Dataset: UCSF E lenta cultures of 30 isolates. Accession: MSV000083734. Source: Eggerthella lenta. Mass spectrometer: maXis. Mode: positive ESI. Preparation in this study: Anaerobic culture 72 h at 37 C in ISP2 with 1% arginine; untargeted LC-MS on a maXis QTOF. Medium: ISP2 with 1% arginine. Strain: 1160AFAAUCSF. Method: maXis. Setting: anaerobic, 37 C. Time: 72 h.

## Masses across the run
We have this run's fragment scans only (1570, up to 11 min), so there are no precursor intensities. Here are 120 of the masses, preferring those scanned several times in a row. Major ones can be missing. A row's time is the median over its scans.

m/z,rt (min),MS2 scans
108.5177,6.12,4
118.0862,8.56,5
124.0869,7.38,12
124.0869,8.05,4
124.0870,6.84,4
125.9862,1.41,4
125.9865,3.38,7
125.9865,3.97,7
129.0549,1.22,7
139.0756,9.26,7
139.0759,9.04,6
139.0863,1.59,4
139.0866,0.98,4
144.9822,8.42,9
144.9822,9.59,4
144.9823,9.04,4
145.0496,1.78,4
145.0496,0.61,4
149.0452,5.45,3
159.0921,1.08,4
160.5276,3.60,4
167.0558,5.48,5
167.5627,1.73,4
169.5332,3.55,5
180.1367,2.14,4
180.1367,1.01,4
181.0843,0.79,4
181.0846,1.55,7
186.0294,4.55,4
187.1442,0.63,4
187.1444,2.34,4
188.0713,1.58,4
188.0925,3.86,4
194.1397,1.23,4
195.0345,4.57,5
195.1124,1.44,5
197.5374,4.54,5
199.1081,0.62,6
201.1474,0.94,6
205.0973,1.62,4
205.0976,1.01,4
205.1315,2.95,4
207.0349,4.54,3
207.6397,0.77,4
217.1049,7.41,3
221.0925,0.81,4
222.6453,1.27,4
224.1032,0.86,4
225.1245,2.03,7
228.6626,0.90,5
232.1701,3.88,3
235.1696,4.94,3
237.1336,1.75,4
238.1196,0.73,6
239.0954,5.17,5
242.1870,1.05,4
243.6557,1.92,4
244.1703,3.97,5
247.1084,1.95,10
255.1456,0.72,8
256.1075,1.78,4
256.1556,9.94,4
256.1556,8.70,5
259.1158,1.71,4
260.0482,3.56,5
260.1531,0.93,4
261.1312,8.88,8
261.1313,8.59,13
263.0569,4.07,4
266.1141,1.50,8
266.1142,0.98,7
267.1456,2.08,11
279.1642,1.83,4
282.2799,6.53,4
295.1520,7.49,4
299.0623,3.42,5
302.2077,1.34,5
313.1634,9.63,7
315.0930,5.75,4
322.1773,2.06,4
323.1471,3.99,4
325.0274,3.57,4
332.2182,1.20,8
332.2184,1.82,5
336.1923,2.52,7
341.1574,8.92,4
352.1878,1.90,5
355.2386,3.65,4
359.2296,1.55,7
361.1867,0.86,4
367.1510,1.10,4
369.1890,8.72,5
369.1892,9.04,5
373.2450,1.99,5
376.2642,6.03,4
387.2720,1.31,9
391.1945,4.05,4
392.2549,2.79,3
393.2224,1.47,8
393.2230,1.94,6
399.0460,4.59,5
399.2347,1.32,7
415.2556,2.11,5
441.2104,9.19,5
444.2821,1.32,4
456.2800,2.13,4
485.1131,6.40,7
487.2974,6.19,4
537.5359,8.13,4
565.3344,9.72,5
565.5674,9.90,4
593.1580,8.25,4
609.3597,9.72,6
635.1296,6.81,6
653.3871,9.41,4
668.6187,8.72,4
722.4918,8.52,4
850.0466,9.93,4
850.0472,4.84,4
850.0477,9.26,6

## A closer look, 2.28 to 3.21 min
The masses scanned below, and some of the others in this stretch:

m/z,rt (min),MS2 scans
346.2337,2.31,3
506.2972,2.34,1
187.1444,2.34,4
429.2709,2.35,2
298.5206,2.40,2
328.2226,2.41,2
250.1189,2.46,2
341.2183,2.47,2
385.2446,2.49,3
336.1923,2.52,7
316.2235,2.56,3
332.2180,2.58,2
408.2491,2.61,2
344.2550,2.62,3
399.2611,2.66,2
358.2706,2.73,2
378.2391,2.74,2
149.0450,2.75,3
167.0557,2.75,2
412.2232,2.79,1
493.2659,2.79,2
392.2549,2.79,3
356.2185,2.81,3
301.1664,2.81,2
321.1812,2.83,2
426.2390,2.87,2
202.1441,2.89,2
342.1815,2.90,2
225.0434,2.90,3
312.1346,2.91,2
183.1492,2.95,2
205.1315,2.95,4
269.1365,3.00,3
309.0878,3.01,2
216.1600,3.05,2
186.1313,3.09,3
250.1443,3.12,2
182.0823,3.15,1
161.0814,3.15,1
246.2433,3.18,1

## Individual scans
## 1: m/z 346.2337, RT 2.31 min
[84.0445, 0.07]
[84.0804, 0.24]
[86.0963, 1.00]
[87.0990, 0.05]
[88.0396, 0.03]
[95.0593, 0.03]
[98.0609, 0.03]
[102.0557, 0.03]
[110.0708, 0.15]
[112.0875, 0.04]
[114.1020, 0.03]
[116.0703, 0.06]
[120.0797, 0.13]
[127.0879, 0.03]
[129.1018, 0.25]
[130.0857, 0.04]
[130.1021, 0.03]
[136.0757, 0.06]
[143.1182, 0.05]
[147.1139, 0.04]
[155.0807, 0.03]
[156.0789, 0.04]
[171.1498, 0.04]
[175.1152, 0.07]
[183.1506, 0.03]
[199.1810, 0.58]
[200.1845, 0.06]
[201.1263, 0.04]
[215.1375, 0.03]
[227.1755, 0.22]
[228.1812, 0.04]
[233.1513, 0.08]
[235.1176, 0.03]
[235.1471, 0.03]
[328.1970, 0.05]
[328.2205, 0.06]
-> Likely formula C16H31N3O5 ([M+H]+, ion C16H32N3O5+). Estimated probability 0.99. Class: Polypeptides.
Peaks: 84.0445 C4H6NO+ | 84.0804 C5H10N+ | 86.0963 C5H12N+ | 110.0708 C5H8N3+ | 116.0703 C5H10NO2+ | 129.1018 C6H13N2O+ | 130.0857 C6H12NO2+ | 136.0757 C8H10NO+ | 143.1182 C7H15N2O+ | 147.1139 C6H15N2O2+ | 171.1498 C9H19N2O+ | 199.1810 C11H23N2O+ | 227.1755 C12H23N2O2+ | 233.1513 C10H21N2O4+

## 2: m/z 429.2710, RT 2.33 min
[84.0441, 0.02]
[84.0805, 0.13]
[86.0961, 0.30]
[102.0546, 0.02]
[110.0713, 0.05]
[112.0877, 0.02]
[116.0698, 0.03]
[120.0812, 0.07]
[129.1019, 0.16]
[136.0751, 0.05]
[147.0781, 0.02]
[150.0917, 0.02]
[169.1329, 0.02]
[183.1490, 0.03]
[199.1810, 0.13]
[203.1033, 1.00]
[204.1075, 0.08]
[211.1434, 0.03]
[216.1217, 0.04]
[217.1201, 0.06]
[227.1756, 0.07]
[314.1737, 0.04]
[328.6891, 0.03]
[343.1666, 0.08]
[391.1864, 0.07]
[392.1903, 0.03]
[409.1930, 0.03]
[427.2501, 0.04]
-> Likely formula C20H36N4O6 ([M+H]+, ion C20H37N4O6+). Estimated probability 0.93. Class: Polypeptides.
Peaks: 84.0805 C5H10N+ | 86.0961 C5H12N+ | 110.0713 C5H8N3+ | 120.0812 C8H10N+ | 129.1019 C6H13N2O+ | 136.0751 C8H10NO+ | 199.1810 C11H23N2O+ | 203.1033 C8H15N2O4+ | 217.1201 C9H17N2O4+ | 227.1756 C12H23N2O2+

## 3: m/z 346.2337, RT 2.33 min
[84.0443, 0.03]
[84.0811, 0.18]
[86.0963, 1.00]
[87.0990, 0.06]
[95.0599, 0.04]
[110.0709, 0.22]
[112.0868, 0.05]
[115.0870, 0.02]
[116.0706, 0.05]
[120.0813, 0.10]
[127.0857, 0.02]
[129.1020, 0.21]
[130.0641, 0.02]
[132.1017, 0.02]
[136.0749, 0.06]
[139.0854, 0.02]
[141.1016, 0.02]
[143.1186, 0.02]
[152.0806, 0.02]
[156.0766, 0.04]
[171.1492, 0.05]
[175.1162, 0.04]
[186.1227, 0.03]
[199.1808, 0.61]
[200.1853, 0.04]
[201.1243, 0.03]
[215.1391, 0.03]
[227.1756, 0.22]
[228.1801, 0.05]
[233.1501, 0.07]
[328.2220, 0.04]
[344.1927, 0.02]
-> Likely formula C16H31N3O5 ([M+H]+, ion C16H32N3O5+). Estimated probability 0.95. Class: Polypeptides.
Peaks: 84.0811 C5H10N+ | 86.0963 C5H12N+ | 110.0709 C5H8N3+ | 112.0868 C5H10N3+ | 116.0706 C5H10NO2+ | 120.0813 C8H10N+ | 129.1020 C6H13N2O+ | 136.0749 C8H10NO+ | 171.1492 C9H19N2O+ | 199.1808 C11H23N2O+ | 227.1756 C12H23N2O2+ | 233.1501 C10H21N2O4+ | 328.2220 C16H30N3O4+ (loss of H2O)

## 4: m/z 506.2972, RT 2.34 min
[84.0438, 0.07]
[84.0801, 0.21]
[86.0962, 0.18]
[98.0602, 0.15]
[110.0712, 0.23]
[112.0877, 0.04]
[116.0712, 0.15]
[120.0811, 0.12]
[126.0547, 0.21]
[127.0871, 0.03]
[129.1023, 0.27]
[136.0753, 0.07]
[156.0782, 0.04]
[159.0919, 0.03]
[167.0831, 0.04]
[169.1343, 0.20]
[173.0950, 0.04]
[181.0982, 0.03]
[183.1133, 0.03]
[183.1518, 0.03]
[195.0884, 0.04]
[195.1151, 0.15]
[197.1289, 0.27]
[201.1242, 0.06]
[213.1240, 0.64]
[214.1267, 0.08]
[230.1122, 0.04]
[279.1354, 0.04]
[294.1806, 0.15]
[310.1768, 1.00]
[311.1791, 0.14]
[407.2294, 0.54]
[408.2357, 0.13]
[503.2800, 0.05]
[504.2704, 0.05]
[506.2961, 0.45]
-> Likely formula C25H39N5O6 ([M+H]+, ion C25H40N5O6+). Estimated probability 0.96. Class: Polypeptides.
Ranked candidates for C25H39N5O6 [M+H]+: CC(C)C(N)C(=O)N1CCCC1C(=O)N1CCCC1C(=O)N1CCCC1C(=O)N1CCCC1C(=O)O (in silico), p=0.20 | none of these, p=0.80
Peaks: 84.0438 C4H6NO+ | 84.0801 C5H10N+ | 86.0962 C5H12N+ | 98.0602 C5H8NO+ | 110.0712 C5H8N3+ | 116.0712 C5H10NO2+ | 120.0811 C8H10N+ | 126.0547 C6H8NO2+ | 129.1023 C6H13N2O+ | 136.0753 C8H10NO+ | 169.1343 C9H17N2O+ | 195.0884 C8H11N4O2+ | 197.1289 C10H17N2O2+ | 201.1242 C9H17N2O3+ | 213.1240 C10H17N2O3+ | 279.1354 C14H19N2O4+ | 294.1806 C15H24N3O3+ | 310.1768 C15H24N3O4+ | 407.2294 C20H31N4O5+ (loss of C5H9NO) | 506.2961 precursor

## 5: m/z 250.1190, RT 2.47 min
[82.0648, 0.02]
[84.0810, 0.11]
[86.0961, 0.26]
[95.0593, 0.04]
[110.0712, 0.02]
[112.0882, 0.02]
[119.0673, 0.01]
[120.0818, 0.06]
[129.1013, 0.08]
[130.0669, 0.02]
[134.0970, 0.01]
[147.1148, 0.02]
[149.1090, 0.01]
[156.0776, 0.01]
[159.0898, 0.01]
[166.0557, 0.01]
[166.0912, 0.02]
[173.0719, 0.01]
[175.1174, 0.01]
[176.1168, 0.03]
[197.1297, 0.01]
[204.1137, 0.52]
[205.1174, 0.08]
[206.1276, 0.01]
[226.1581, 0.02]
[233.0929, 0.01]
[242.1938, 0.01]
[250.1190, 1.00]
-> Tentative composition C12H16N3O3+. Estimated probability 0.85.
Peaks: 84.0810 C5H10N+ | 86.0961 C5H12N+ | 120.0818 C8H10N+ | 204.1137 C11H14N3O+ (loss of CH2O2) | 250.1190 precursor

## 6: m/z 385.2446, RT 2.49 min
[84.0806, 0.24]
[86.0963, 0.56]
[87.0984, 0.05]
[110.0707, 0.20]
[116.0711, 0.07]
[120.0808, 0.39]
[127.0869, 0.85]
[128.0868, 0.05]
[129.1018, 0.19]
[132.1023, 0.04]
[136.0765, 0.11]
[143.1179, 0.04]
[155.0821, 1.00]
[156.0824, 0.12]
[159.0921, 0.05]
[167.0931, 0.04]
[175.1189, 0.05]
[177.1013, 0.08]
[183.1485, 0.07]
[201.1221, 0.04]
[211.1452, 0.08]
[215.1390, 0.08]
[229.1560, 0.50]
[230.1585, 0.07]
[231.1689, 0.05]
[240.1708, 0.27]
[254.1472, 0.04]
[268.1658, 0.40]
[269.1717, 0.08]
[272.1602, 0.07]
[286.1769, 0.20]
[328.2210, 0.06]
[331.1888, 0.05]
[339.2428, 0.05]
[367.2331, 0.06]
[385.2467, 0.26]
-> Likely formula C18H32N4O5 ([M+H]+, ion C18H33N4O5+). Estimated probability 0.96. Class: Polypeptides.
Peaks: 84.0806 C5H10N+ | 86.0963 C5H12N+ | 110.0707 C5H8N3+ | 116.0711 C5H10NO2+ | 120.0808 C8H10N+ | 127.0869 C6H11N2O+ | 129.1018 C6H13N2O+ | 132.1023 C6H14NO2+ | 136.0765 C8H10NO+ | 143.1179 C7H15N2O+ | 155.0821 C7H11N2O2+ | 159.0921 C10H11N2+ | 167.0931 C7H11N4O+ | 175.1189 C6H15N4O2+ | 183.1485 C10H19N2O+ | 211.1452 C11H19N2O2+ | 215.1390 C10H19N2O3+ | 229.1560 C11H21N2O3+ | 240.1708 C12H22N3O2+ | 268.1658 C13H22N3O3+ | 272.1602 C12H22N3O4+ | 286.1769 C13H24N3O4+ (loss of C5H9NO) | 367.2331 C18H31N4O4+ (loss of H2O) | 385.2467 precursor

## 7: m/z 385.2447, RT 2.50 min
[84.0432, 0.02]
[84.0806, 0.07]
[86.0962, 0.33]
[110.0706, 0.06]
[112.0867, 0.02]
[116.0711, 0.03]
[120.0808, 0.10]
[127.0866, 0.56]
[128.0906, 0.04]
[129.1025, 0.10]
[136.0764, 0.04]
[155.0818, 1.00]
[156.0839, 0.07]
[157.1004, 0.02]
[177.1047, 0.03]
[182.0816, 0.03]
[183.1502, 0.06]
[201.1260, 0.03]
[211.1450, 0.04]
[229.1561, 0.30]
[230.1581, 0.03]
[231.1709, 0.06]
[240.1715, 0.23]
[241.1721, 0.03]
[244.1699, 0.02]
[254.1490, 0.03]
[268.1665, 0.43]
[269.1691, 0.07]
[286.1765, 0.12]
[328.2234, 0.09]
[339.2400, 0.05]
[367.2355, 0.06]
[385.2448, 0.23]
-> Likely formula C18H32N4O5 ([M+H]+, ion C18H33N4O5+). Estimated probability 0.97. Class: Polypeptides.
Peaks: 84.0806 C5H10N+ | 86.0962 C5H12N+ | 110.0706 C5H8N3+ | 120.0808 C8H10N+ | 127.0866 C6H11N2O+ | 129.1025 C6H13N2O+ | 136.0764 C8H10NO+ | 155.0818 C7H11N2O2+ | 183.1502 C10H19N2O+ | 211.1450 C11H19N2O2+ | 229.1561 C11H21N2O3+ | 231.1709 C11H23N2O3+ | 240.1715 C12H22N3O2+ | 268.1665 C13H22N3O3+ | 286.1765 C13H24N3O4+ (loss of C5H9NO) | 328.2234 C16H30N3O4+ (loss of C2H3NO) | 339.2400 C17H31N4O3+ (loss of CH2O2) | 367.2355 C18H31N4O4+ (loss of H2O) | 385.2448 precursor

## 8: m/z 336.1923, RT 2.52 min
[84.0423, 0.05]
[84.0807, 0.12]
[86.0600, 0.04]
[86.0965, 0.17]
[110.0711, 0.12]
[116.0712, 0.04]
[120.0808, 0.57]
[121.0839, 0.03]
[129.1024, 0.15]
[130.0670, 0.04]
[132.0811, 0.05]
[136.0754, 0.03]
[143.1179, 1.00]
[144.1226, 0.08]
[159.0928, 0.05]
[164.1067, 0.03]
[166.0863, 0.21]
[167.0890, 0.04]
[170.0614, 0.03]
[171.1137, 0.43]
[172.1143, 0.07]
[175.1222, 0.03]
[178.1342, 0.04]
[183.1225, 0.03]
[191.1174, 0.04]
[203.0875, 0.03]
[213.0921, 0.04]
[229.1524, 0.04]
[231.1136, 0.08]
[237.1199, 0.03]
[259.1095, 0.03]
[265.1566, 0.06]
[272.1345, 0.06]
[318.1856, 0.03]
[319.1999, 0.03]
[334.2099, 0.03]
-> Likely formula C17H25N3O4 ([M+H]+, ion C17H26N3O4+). Estimated probability 0.95.
Ranked candidates for C17H25N3O4 [M+H]+: Gly-Leu-Phe, CC(C)CC(NC(=O)CN)C(=O)NC(Cc1ccccc1)C(=O)O, p=0.20 | Leu-Gly-Phe, CC(C)CC(N)C(=O)NCC(=O)NC(Cc1ccccc1)C(=O)O, p=0.05 | Val-Ala-Phe, CC(NC(=O)C(N)C(C)C)C(=O)NC(Cc1ccccc1)C(=O)O, p=0.04 | none of these, p=0.71
Peaks: 84.0807 C5H10N+ | 86.0600 C4H8NO+ | 86.0965 C5H12N+ | 110.0711 C5H8N3+ | 116.0712 C5H10NO2+ | 120.0808 C8H10N+ | 129.1024 C6H13N2O+ | 132.0811 C9H10N+ | 143.1179 C7H15N2O+ | 159.0928 C10H11N2+ | 166.0863 C9H12NO2+ | 171.1137 C8H15N2O2+ | 178.1342 C10H16N3+ | 191.1174 C11H15N2O+ | 213.0921 C14H13O2+ | 231.1136 C13H15N2O2+ | 265.1566 C14H21N2O3+ (loss of C3H5NO)

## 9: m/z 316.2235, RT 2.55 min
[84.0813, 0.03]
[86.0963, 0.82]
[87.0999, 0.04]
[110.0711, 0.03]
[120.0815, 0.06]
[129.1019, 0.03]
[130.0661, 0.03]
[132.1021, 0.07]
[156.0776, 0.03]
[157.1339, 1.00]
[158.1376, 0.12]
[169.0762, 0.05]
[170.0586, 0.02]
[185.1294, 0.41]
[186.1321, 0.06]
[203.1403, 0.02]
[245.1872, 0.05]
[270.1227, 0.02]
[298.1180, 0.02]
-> Likely formula C15H29N3O4 ([M+H]+, ion C15H30N3O4+). Estimated probability 0.98.
Ranked candidates for C15H29N3O4 [M+H]+: Ala-Ile-Ile, CCC(C)C(NC(=O)C(NC(=O)C(C)N)C(C)CC)C(=O)O, p=0.08 | Ala-Ile-Leu, CCC(C)C(NC(=O)C(C)N)C(=O)NC(CC(C)C)C(=O)O, p=0.06 | Ala-Leu-Ile, CCC(C)C(NC(=O)C(CC(C)C)NC(=O)C(C)N)C(=O)O, p=0.05 | Ala-Leu-Leu, CC(C)CC(NC(=O)C(CC(C)C)NC(=O)C(C)N)C(=O)O, p=0.03 | none of these, p=0.78
Peaks: 86.0963 C5H12N+ | 120.0815 C8H10N+ | 132.1021 C6H14NO2+ | 157.1339 C8H17N2O+ | 169.0762 C11H9N2+ | 185.1294 C9H17N2O2+ | 245.1872 C12H25N2O3+ (loss of C3H5NO)

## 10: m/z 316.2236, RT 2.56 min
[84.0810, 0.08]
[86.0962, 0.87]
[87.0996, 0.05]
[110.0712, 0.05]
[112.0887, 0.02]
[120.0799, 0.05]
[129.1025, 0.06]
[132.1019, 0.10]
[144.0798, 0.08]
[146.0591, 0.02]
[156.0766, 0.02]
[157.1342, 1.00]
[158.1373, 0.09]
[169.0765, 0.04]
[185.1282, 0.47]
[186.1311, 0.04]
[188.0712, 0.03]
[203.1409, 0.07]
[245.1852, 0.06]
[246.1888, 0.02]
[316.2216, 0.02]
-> Likely formula C15H29N3O4 ([M+H]+, ion C15H30N3O4+). Estimated probability 0.97.
Ranked candidates for C15H29N3O4 [M+H]+: Ala-Ile-Ile, CCC(C)C(NC(=O)C(NC(=O)C(C)N)C(C)CC)C(=O)O, p=0.08 | Ala-Ile-Leu, CCC(C)C(NC(=O)C(C)N)C(=O)NC(CC(C)C)C(=O)O, p=0.06 | Ala-Leu-Ile, CCC(C)C(NC(=O)C(CC(C)C)NC(=O)C(C)N)C(=O)O, p=0.05 | Ala-Leu-Leu, CC(C)CC(NC(=O)C(CC(C)C)NC(=O)C(C)N)C(=O)O, p=0.03 | none of these, p=0.78
Peaks: 84.0810 C5H10N+ | 86.0962 C5H12N+ | 110.0712 C5H8N3+ | 129.1025 C6H13N2O+ | 132.1019 C6H14NO2+ | 157.1342 C8H17N2O+ | 169.0765 C11H9N2+ | 185.1282 C9H17N2O2+ | 245.1852 C12H25N2O3+ (loss of C3H5NO) | 316.2216 precursor

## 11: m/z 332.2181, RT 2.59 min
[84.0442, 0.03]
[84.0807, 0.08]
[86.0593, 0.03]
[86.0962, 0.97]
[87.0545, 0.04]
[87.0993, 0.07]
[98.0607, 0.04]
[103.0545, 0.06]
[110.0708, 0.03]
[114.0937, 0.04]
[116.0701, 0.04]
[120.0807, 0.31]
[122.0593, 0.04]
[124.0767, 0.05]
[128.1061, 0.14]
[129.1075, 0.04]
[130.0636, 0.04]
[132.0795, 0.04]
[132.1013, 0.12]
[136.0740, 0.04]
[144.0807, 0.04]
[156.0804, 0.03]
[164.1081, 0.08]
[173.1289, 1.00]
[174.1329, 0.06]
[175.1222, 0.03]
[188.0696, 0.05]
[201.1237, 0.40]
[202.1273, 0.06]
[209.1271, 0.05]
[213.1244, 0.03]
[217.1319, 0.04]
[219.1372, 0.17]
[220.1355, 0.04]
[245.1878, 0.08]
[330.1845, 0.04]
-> Likely formula C15H29N3O5 ([M+H]+, ion C15H30N3O5+). Estimated probability 0.97.
Peaks: 84.0807 C5H10N+ | 86.0962 C5H12N+ | 87.0545 C3H7N2O+ | 98.0607 C5H8NO+ | 103.0545 C8H7+ | 116.0701 C5H10NO2+ | 120.0807 C8H10N+ | 124.0767 C7H10NO+ | 132.1013 C6H14NO2+ | 164.1081 C10H14NO+ | 173.1289 C8H17N2O2+ | 201.1237 C9H17N2O3+ | 245.1878 C12H25N2O3+ (loss of C3H5NO2)

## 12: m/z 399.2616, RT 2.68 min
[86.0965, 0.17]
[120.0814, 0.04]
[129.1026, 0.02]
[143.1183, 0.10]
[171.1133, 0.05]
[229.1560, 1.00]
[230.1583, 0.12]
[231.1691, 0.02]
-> Likely formula C19H34N4O5 ([M+H]+, ion C19H35N4O5+). Estimated probability 1.00.
Peaks: 86.0965 C5H12N+ | 120.0814 C8H10N+ | 143.1183 C7H15N2O+ | 171.1133 C8H15N2O2+ | 229.1560 C11H21N2O3+

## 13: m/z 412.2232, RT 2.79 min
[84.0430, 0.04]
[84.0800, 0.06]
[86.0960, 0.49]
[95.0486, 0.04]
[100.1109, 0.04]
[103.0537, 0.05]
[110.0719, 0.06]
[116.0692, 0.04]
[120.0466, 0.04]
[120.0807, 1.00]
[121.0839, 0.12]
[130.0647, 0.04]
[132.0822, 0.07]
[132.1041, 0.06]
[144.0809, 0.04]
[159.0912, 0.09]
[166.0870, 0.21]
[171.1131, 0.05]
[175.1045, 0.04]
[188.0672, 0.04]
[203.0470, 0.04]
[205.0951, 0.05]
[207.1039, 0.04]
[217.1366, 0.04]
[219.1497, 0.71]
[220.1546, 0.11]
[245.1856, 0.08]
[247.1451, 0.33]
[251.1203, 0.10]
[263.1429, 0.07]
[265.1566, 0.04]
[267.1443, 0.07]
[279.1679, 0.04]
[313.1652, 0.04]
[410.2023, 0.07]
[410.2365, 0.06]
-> Tentative composition C23H30N3O4+. This scan alone may not settle the call. Estimated probability 0.72.
Ranked candidates for C23H29N3O4 [M+H]+: Phe-Val-Phe, CC(C)C(NC(=O)C(N)Cc1ccccc1)C(=O)NC(Cc1ccccc1)C(=O)O, p=0.19 | Val-Phe-Phe, CC(C)C(N)C(=O)NC(Cc1ccccc1)C(=O)NC(Cc1ccccc1)C(=O)O, p=0.14 | none of these, p=0.67
Peaks: 84.0800 C5H10N+ | 86.0960 C5H12N+ | 95.0486 C6H7O+ | 103.0537 C8H7+ | 110.0719 C5H8N3+ | 120.0807 C8H10N+ | 130.0647 C9H8N+ | 159.0912 C10H11N2+ | 166.0870 C9H12NO2+ | 171.1131 C8H15N2O2+ | 219.1497 C13H19N2O+ | 247.1451 C14H19N2O2+ | 263.1429 C19H19O+

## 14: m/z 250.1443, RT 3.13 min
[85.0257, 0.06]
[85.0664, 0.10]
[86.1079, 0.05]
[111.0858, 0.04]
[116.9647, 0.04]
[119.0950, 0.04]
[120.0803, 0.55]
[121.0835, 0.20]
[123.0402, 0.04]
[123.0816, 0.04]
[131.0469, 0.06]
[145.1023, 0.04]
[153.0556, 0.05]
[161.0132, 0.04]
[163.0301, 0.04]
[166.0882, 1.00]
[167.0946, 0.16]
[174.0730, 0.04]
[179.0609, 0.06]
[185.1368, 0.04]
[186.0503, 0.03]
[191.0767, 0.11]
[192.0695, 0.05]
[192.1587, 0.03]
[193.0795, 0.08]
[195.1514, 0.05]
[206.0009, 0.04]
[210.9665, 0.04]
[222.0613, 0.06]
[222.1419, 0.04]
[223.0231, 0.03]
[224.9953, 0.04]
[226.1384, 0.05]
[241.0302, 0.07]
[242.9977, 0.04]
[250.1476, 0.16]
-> Composition C14H20NO3+; not identified further. Much of the strong signal is not assigned to this ion.

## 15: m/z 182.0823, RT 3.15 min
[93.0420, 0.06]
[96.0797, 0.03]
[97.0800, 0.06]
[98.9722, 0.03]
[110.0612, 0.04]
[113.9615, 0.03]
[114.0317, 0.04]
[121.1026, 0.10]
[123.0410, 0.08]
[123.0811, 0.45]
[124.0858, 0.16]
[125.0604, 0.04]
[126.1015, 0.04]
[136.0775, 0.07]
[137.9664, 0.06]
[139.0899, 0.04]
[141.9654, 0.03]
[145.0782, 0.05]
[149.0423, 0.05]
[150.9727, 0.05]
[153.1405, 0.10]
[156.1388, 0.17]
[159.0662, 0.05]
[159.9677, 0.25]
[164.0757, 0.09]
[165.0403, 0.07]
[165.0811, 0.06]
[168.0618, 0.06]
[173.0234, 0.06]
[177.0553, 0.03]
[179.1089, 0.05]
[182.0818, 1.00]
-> Likely formula C9H11NO3 ([M+H]+, ion C9H12NO3+).

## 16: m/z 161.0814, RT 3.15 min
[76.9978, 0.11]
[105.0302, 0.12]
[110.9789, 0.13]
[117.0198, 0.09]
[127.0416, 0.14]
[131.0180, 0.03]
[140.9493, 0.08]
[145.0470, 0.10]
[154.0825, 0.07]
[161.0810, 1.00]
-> Tentative composition C7H13O4+.

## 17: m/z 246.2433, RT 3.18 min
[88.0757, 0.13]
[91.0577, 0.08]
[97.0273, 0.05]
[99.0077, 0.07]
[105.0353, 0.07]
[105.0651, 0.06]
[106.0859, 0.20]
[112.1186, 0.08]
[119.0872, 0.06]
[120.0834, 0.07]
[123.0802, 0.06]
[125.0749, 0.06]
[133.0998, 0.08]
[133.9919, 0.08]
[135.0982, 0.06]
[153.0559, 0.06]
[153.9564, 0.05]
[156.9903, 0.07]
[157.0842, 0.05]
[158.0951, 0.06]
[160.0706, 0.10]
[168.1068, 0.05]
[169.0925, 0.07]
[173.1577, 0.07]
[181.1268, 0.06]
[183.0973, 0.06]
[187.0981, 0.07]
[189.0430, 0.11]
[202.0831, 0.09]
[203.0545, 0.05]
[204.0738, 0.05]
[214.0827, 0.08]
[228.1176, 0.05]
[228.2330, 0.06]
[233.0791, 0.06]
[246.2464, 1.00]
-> Neutral losses: H2O to 228.2330. Small ions: 106.0859 C4H12NO2+, 88.0757 C4H10NO+. No formula scored well. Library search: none.

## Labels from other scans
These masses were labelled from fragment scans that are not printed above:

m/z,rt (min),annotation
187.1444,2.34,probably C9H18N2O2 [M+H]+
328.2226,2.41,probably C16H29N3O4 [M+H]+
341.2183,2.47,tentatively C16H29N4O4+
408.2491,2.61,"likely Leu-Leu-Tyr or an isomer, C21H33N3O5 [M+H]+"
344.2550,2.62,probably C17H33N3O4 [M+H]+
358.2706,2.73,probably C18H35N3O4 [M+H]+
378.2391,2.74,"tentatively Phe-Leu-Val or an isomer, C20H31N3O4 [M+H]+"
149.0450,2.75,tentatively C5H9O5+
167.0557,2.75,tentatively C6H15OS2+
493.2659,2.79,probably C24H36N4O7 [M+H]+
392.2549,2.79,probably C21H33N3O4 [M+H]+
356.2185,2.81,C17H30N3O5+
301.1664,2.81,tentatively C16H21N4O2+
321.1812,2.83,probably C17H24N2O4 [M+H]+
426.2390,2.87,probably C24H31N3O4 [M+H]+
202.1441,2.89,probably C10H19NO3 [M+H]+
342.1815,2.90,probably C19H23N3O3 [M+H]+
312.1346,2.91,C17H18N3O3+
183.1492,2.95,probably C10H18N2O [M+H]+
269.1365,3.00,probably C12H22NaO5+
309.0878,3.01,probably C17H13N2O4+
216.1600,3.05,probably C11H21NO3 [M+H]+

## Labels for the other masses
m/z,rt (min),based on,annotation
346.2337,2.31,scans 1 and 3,probably C16H31N3O5 [M+H]+
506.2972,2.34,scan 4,probably C25H39N5O6 [M+H]+
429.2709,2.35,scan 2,probably C20H36N4O6 [M+H]+
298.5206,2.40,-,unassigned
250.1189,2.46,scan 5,tentatively C12H16N3O3+
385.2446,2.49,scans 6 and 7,probably C18H32N4O5 [M+H]+
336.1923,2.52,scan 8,probably C17H25N3O4 [M+H]+
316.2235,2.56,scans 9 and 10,probably C15H29N3O4 [M+H]+
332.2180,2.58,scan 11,probably C15H29N3O5 [M+H]+
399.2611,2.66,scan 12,probably C19H34N4O5 [M+H]+
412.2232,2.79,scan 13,tentatively C23H30N3O4+
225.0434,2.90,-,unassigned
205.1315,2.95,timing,probably [M+Na]+ of the molecule that gives 183.1492 (C10H18N2O)
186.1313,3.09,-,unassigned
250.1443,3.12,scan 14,probably C14H20NO3+ (the spectrum may be mixed)
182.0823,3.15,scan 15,probably C9H11NO3 [M+H]+
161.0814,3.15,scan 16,tentatively C7H13O4+
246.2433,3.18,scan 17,unassigned

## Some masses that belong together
- At 2.95 min, 2 masses probably come from one molecule, C10H18N2O: 183.1492 [M+H]+ and 205.1315 [M+Na]+.